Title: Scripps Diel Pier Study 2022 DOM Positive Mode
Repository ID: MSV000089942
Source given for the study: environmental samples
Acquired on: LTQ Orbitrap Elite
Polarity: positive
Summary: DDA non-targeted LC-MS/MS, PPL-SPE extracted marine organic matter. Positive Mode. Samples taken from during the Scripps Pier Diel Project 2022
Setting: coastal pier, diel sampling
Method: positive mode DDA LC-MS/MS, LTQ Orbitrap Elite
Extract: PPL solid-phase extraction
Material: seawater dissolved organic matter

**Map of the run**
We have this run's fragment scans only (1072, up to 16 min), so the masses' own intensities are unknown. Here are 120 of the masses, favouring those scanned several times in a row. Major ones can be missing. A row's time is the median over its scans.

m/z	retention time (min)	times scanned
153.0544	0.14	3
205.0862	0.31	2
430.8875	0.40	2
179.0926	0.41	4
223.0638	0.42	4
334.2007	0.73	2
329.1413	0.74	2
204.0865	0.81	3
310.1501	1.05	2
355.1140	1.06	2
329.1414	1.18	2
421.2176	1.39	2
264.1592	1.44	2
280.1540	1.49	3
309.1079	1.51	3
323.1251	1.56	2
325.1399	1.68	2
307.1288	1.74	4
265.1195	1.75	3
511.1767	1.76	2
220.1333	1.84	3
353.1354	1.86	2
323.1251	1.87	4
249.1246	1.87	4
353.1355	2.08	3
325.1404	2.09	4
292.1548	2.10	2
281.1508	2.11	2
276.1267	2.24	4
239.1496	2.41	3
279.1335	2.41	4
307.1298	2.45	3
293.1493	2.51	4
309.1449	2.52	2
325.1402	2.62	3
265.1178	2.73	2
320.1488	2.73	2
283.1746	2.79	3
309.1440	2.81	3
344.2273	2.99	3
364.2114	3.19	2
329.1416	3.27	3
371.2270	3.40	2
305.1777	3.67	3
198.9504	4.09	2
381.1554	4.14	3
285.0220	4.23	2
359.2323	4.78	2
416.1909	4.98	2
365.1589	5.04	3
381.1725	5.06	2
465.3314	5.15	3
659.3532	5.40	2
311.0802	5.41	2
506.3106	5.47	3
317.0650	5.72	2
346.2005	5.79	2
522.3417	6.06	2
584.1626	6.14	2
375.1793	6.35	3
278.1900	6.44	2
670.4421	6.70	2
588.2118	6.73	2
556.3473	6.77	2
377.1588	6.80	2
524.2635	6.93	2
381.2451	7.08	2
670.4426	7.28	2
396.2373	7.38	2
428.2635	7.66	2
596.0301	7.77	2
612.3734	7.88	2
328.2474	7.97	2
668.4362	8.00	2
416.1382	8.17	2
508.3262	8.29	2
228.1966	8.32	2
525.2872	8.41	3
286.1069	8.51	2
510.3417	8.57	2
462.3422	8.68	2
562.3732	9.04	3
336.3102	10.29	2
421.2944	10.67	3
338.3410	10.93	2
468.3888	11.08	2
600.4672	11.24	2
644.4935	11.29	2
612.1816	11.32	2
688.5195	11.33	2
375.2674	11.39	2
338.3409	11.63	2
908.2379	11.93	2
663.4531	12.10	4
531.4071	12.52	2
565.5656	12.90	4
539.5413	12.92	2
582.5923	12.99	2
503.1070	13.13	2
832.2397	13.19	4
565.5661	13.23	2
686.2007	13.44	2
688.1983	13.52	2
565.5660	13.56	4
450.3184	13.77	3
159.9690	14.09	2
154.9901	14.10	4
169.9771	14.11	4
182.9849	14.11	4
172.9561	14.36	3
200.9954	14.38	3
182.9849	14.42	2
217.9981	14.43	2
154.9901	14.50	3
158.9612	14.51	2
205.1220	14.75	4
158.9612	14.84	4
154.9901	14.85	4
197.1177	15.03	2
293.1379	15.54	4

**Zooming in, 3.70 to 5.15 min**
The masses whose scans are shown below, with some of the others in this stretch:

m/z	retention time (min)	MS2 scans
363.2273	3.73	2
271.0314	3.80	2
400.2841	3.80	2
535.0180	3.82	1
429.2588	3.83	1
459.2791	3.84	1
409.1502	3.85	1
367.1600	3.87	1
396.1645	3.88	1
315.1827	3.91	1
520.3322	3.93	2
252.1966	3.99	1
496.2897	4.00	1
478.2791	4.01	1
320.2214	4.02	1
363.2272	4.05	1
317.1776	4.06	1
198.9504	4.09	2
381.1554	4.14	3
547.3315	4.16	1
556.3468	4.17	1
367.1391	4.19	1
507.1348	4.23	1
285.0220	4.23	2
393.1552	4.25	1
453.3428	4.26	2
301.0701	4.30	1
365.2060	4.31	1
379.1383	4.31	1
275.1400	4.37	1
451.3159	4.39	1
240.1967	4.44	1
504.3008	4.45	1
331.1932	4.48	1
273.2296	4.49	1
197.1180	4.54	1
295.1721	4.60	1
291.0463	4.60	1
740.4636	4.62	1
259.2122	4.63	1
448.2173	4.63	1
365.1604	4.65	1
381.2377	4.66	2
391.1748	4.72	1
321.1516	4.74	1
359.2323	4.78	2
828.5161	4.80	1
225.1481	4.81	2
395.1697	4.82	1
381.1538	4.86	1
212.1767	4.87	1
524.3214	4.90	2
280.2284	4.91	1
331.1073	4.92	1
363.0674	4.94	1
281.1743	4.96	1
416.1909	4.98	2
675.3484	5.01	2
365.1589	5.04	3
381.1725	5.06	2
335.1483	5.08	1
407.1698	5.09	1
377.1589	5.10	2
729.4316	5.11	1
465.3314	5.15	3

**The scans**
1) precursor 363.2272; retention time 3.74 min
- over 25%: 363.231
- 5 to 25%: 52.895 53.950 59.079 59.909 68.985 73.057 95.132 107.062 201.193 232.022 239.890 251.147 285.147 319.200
Best ion formula, uncertain: C20H31N2O4+.

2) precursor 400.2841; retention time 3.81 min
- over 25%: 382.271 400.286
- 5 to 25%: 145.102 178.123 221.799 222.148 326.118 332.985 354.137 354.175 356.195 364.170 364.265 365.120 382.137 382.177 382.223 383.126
Ion formula C25H38NO3+; adduct and structure open.

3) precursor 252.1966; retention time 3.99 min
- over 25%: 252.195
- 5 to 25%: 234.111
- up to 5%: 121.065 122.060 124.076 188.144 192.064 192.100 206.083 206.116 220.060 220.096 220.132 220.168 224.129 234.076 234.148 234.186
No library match. No confident formula. Mass differences fit H2O to 234.186. Low-mass fragments fit 124.076 C7H10NO+, 122.060 C7H8NO+.

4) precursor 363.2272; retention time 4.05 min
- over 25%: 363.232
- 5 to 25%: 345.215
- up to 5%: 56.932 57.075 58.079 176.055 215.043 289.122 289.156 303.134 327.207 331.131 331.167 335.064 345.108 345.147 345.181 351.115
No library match. Tentative formulas, best first: C20H31N2O4+ 0.64. Top candidate: [M+H]+ of C20H30N2O4. Mass differences fit H2O to 345.215.

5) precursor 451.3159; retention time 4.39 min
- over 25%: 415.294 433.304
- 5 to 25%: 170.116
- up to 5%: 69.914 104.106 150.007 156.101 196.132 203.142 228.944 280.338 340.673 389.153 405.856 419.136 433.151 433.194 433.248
Ion formula C25H43N2O5+; adduct and structure open.
Assigned peaks: 156.101 = C8H14NO2+; 170.116 = C9H16NO2+; 196.132 = C11H18NO2+; 415.294 = C25H39N2O3+ (2 H2O lost); 433.304 = C25H41N2O4+ (H2O lost)

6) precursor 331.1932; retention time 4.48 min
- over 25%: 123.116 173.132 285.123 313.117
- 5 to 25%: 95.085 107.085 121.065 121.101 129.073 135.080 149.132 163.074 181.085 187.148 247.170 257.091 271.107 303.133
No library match. No confident formula. Low-mass fragments fit 173.132 C13H17+, 149.132 C11H17+, 123.116 C9H15+, 121.101 C9H13+, 121.065 C8H9O+, 107.085 C8H11+, 95.085 C7H11+.

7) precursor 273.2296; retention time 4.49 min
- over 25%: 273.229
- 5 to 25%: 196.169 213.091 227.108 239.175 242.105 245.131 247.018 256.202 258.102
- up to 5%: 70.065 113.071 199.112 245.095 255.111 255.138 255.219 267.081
Best ion formula, uncertain: C13H29N4O2+. This scan alone may not settle the call.

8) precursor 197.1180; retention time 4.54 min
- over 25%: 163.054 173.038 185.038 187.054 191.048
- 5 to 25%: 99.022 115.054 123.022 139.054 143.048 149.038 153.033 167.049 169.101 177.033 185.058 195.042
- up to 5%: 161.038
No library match. No confident formula. Low-mass fragments fit 169.101 C13H13+.

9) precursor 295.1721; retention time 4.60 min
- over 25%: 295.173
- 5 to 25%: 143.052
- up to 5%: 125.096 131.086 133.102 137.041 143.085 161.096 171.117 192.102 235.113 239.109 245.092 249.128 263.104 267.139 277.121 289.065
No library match. Tentative formulas, best first: C17H27O2S+ 0.32. Mass differences fit C2H4 to 267.139. Low-mass fragments fit 131.086 C10H11+, 125.096 C8H13O+.

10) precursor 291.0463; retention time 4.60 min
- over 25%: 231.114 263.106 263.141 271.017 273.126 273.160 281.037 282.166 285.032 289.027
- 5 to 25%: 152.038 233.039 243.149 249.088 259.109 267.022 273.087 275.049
Reads as metal adduct ion.

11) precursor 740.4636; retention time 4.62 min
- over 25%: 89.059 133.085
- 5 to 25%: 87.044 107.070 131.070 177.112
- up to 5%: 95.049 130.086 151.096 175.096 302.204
[M+NH4]+ of C32H66O17, probably HO-PEG16-OH, OCCOCCOCCOCCOCCOCCOCCOCCOCCOCCOCCOCCOCCOCCOCCOCCO.
Assigned peaks: 87.044 = C4H7O2+; 89.059 = C4H9O2+; 107.070 = C4H11O3+; 131.070 = C6H11O3+; 133.085 = C6H13O3+; 177.112 = C8H17O4+
Possible structures for C32H66O17 [M+NH4]+ (probability): 83% HO-PEG16-OH, OCCOCCOCCOCCOCCOCCOCCOCCOCCOCCOCCOCCOCCOCCOCCOCCO; 17% something else

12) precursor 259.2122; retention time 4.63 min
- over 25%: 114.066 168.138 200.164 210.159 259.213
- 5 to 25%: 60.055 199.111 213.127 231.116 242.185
Ion C12H27N4O2+, likely [M+H]+ of C12H26N4O2; structure open.
Assigned peaks: 114.066 = C4H8N3O+; 168.138 = C10H18NO+ (C2H9N3O lost); 200.164 = C11H22NO2+ (CH5N3 lost); 210.159 = C11H20N3O+; 242.185 = C12H24N3O2+ (NH3 lost); 259.213 = C12H27N4O2+ precursor

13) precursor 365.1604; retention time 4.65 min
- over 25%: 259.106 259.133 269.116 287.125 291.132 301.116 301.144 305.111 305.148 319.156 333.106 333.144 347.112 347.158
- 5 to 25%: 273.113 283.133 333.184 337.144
Reads as metal adduct ion.

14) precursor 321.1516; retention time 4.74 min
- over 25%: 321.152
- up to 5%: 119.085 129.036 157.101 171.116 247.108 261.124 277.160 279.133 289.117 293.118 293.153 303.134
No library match. No confident formula. Low-mass fragments fit 171.116 C13H15+, 157.101 C12H13+, 119.085 C9H11+.

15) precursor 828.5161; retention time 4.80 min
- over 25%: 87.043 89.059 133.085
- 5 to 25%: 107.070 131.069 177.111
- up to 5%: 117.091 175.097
Tentatively OCCOCCOCCOCCOCCOCCOCCOCCOCCOCCOCCOCCOCCOCCOCCOCCOCCOCCO (C36H74O19, [M+NH4]+).
Assigned peaks: 87.043 = C4H7O2+; 89.059 = C4H9O2+; 107.070 = C4H11O3+; 117.091 = C6H13O2+; 131.069 = C6H11O3+; 133.085 = C6H13O3+; 175.097 = C8H15O4+; 177.111 = C8H17O4+
Possible structures for C36H74O19 [M+NH4]+ (probability): 69% OCCOCCOCCOCCOCCOCCOCCOCCOCCOCCOCCOCCOCCOCCOCCOCCOCCOCCO; 31% something else

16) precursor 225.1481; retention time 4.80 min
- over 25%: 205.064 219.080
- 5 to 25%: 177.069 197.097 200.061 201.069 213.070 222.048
Best ion formula, uncertain: C13H21O3+. The call may need more than this one scan.

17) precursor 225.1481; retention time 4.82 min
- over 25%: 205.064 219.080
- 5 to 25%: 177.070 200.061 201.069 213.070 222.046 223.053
Best ion formula, uncertain: C13H21O3+. The call may need more than this one scan.

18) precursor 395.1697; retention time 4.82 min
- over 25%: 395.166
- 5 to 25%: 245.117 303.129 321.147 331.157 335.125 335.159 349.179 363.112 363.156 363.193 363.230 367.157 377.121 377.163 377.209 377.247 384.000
Best ion formula, uncertain: C20H27O8+.

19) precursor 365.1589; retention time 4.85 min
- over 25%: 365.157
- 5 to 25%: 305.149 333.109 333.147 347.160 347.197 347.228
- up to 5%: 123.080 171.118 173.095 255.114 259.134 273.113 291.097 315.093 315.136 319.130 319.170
Reads as metal adduct ion. This scan alone may not settle the call.

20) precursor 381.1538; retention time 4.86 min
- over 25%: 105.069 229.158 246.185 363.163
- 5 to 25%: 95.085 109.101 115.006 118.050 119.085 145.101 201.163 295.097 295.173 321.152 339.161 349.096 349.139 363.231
Best ion formula, uncertain: C19H25O8+. This ion alone may not settle the call.

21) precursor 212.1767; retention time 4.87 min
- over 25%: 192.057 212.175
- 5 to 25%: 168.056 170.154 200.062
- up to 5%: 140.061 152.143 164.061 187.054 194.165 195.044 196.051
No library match. No confident formula. Low-mass fragments fit 170.154 C10H20NO+, 152.143 C10H18N+.

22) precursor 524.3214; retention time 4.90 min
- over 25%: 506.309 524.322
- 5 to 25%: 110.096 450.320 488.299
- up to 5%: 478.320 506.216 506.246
Ion C28H46NO8+, likely [M+H]+ of C28H45NO8; structure open. Class: Steroids and steroid derivatives.
Assigned peaks: 110.096 = C7H12N+; 450.320 = C26H44NO5+ (C2H2O3 lost); 488.299 = C28H42NO6+ (2 H2O lost); 506.309 = C28H44NO7+ (H2O lost); 524.322 = C28H46NO8+ precursor
Possible structures for C28H45NO8 [M+H]+ (probability): 10% CC1CCC2N(C1)CC1C(C(O)C(O)C3(O)C1CC14OC5(CO)C(O)CCC1(C)C5CC(O)C34)C2(C)O; 7% CC1CCC2N(C1)CC1C(C(O)C(O)C3(O)C1CC14OCC5(O)C(O)CCC1(C)C5CC(O)C34)C2(C)O (in silico); 5% COC1CCC2(C)C3CCC4C5(O)CC(O)C6(O)C(CN7CC(C)CCC7C6(C)O)C5(O)CC42OC13O; 78% something else

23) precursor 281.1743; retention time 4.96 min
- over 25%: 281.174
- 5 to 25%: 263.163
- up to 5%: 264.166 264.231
Ion C16H25O4+, likely [M+H]+ of C16H24O4; structure open.
Assigned peaks: 263.163 = C16H23O3+ (H2O lost); 281.174 = C16H25O4+ precursor

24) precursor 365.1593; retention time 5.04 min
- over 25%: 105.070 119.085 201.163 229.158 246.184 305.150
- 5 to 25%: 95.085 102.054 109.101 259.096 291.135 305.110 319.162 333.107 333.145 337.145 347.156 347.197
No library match. No confident formula. Low-mass fragments fit 119.085 C9H11+, 109.101 C8H13+, 105.070 C8H9+, 102.054 C4H8NO2+, 95.085 C7H11+.

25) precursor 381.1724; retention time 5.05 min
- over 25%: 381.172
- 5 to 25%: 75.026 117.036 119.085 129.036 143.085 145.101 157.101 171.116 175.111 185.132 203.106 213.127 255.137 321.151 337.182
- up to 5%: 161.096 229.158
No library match. Tentative formulas, best first: C20H29O5S+ 0.84. Assuming C20H29O5S+: assigned ions: 337.182 C19H29O3S+, 321.151 C18H25O3S+, 255.137 C17H19O2+, 229.158 C16H21O+, 213.127 C15H17O+, 203.106 C13H15O2+, 185.132 C14H17+, 175.111 C12H15O+, 171.116 C13H15+, 161.096 C11H13O+, 157.101 C12H13+, 145.101 C11H13+, 143.085 C11H11+, 129.036 C6H9OS+, 119.085 C9H11+, 117.036 C5H9OS+, 75.026 C3H7S+. Mass differences fit CO2 to 337.182, C2H4O2 to 321.151.

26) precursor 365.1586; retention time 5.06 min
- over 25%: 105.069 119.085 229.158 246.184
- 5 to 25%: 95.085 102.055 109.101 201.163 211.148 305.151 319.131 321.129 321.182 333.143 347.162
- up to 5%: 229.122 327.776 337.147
Ion C19H25O7+, likely [M+H]+ of C19H24O7; structure open. This scan alone may not settle the call.
Assigned peaks: 95.085 = C7H11+; 105.069 = C8H9+; 109.101 = C8H13+; 119.085 = C9H11+; 201.163 = C15H21+; 211.148 = C16H19+; 229.122 = C15H17O2+; 229.158 = C16H21O+
Possible structures for C19H24O7 [M+H]+ (probability): 16% Nagilactone B, CC(C)c1oc(=O)cc2c1C(O)C1OC(=O)C3(C)CC(O)C(O)C2(C)C13; 3% CC1=CC(=O)C(O)C2(C)C3C(O)C4OC(=O)C(C4C)C3(C)C(=O)CC12O; 81% something else

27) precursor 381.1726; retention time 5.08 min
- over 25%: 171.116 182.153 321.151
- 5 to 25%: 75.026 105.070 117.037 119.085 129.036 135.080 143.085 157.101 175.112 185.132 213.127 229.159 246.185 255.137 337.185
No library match. No confident formula. Mass differences fit C2H4O2 to 321.151. Low-mass fragments fit 171.116 C13H15+, 143.085 C11H11+, 135.080 C9H11O+, 119.085 C9H11+, 105.070 C8H9+.

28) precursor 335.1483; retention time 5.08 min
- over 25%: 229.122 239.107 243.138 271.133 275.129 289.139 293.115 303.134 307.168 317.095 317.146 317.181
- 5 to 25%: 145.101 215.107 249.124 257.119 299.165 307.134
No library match. No confident formula. Low-mass fragments fit 145.101 C11H13+.

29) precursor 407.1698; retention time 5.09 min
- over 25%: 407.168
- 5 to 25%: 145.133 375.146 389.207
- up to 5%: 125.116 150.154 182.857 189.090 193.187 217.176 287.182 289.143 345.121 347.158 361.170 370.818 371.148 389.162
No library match. No confident formula. Mass differences fit 2 H2O to 371.148. Low-mass fragments fit 145.133 C7H17N2O+.

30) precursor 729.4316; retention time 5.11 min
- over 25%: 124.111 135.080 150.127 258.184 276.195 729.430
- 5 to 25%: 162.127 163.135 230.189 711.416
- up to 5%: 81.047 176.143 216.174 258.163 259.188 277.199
Best ion formula, uncertain: C40H61N2O10+.
Assigned peaks: 124.111 = C8H14N+; 135.080 = C9H11O+; 150.127 = C10H16N+; 162.127 = C11H16N+; 230.189 = C16H24N+; 258.184 = C17H24NO+; 276.195 = C17H26NO2+; 711.416 = C40H59N2O9+ (H2O lost); 729.430 = C40H61N2O10+ precursor

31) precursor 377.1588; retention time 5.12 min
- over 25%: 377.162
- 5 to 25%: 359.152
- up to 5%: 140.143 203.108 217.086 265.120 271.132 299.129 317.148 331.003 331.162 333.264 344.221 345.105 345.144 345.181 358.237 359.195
Best ion formula, uncertain: C20H25O7+.

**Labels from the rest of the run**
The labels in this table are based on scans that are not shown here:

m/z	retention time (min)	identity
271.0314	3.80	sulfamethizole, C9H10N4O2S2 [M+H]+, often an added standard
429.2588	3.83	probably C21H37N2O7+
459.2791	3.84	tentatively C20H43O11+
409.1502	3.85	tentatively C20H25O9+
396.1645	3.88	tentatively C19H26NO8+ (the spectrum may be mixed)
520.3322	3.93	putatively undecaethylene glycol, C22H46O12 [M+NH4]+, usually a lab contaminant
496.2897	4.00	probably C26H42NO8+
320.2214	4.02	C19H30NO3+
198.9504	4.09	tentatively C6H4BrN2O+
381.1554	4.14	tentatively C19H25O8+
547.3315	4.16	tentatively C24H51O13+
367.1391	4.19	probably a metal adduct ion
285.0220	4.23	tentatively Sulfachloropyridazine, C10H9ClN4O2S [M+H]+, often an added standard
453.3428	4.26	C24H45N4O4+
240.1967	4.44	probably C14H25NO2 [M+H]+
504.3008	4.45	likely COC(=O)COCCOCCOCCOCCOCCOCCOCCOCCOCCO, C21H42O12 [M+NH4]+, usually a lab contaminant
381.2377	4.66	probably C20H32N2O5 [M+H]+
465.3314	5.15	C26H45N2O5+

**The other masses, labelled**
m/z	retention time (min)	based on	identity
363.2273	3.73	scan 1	tentatively C20H31N2O4+
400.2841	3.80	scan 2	probably C25H38NO3+
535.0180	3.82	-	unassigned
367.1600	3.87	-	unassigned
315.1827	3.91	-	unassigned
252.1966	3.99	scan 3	unassigned
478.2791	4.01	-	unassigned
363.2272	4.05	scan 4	unassigned
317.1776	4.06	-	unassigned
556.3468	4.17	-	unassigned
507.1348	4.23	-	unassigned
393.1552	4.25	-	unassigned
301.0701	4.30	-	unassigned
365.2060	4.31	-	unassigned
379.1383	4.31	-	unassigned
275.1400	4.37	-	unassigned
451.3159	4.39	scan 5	C25H43N2O5+
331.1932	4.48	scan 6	unassigned
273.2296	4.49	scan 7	tentatively C13H29N4O2+
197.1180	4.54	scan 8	unassigned
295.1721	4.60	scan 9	unassigned
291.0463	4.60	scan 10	probably a metal adduct ion
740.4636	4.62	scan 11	likely HO-PEG16-OH, C32H66O17 [M+NH4]+, usually a lab contaminant
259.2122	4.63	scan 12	probably C12H26N4O2 [M+H]+
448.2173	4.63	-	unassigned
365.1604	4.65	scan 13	probably a metal adduct ion
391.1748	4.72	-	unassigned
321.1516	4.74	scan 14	unassigned
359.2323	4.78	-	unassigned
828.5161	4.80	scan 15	tentatively OCCOCCOCCOCCOCCOCCOCCOCCOCCOCCOCCOCCOCCOCCOCCOCCOCCOCCO, C36H74O19 [M+NH4]+, usually a lab contaminant
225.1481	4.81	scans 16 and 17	tentatively C13H21O3+
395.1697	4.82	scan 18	tentatively C20H27O8+
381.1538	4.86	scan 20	tentatively C19H25O8+
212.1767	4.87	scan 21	unassigned
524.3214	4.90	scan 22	probably C28H45NO8 [M+H]+
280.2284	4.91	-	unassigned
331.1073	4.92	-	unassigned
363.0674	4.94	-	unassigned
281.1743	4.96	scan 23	probably C16H24O4 [M+H]+
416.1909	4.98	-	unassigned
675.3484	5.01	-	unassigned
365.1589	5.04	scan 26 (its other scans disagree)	probably C19H24O7 [M+H]+
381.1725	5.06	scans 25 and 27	unassigned
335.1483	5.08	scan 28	unassigned
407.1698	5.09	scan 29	unassigned
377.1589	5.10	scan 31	tentatively C20H25O7+
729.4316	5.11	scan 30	tentatively C40H61N2O10+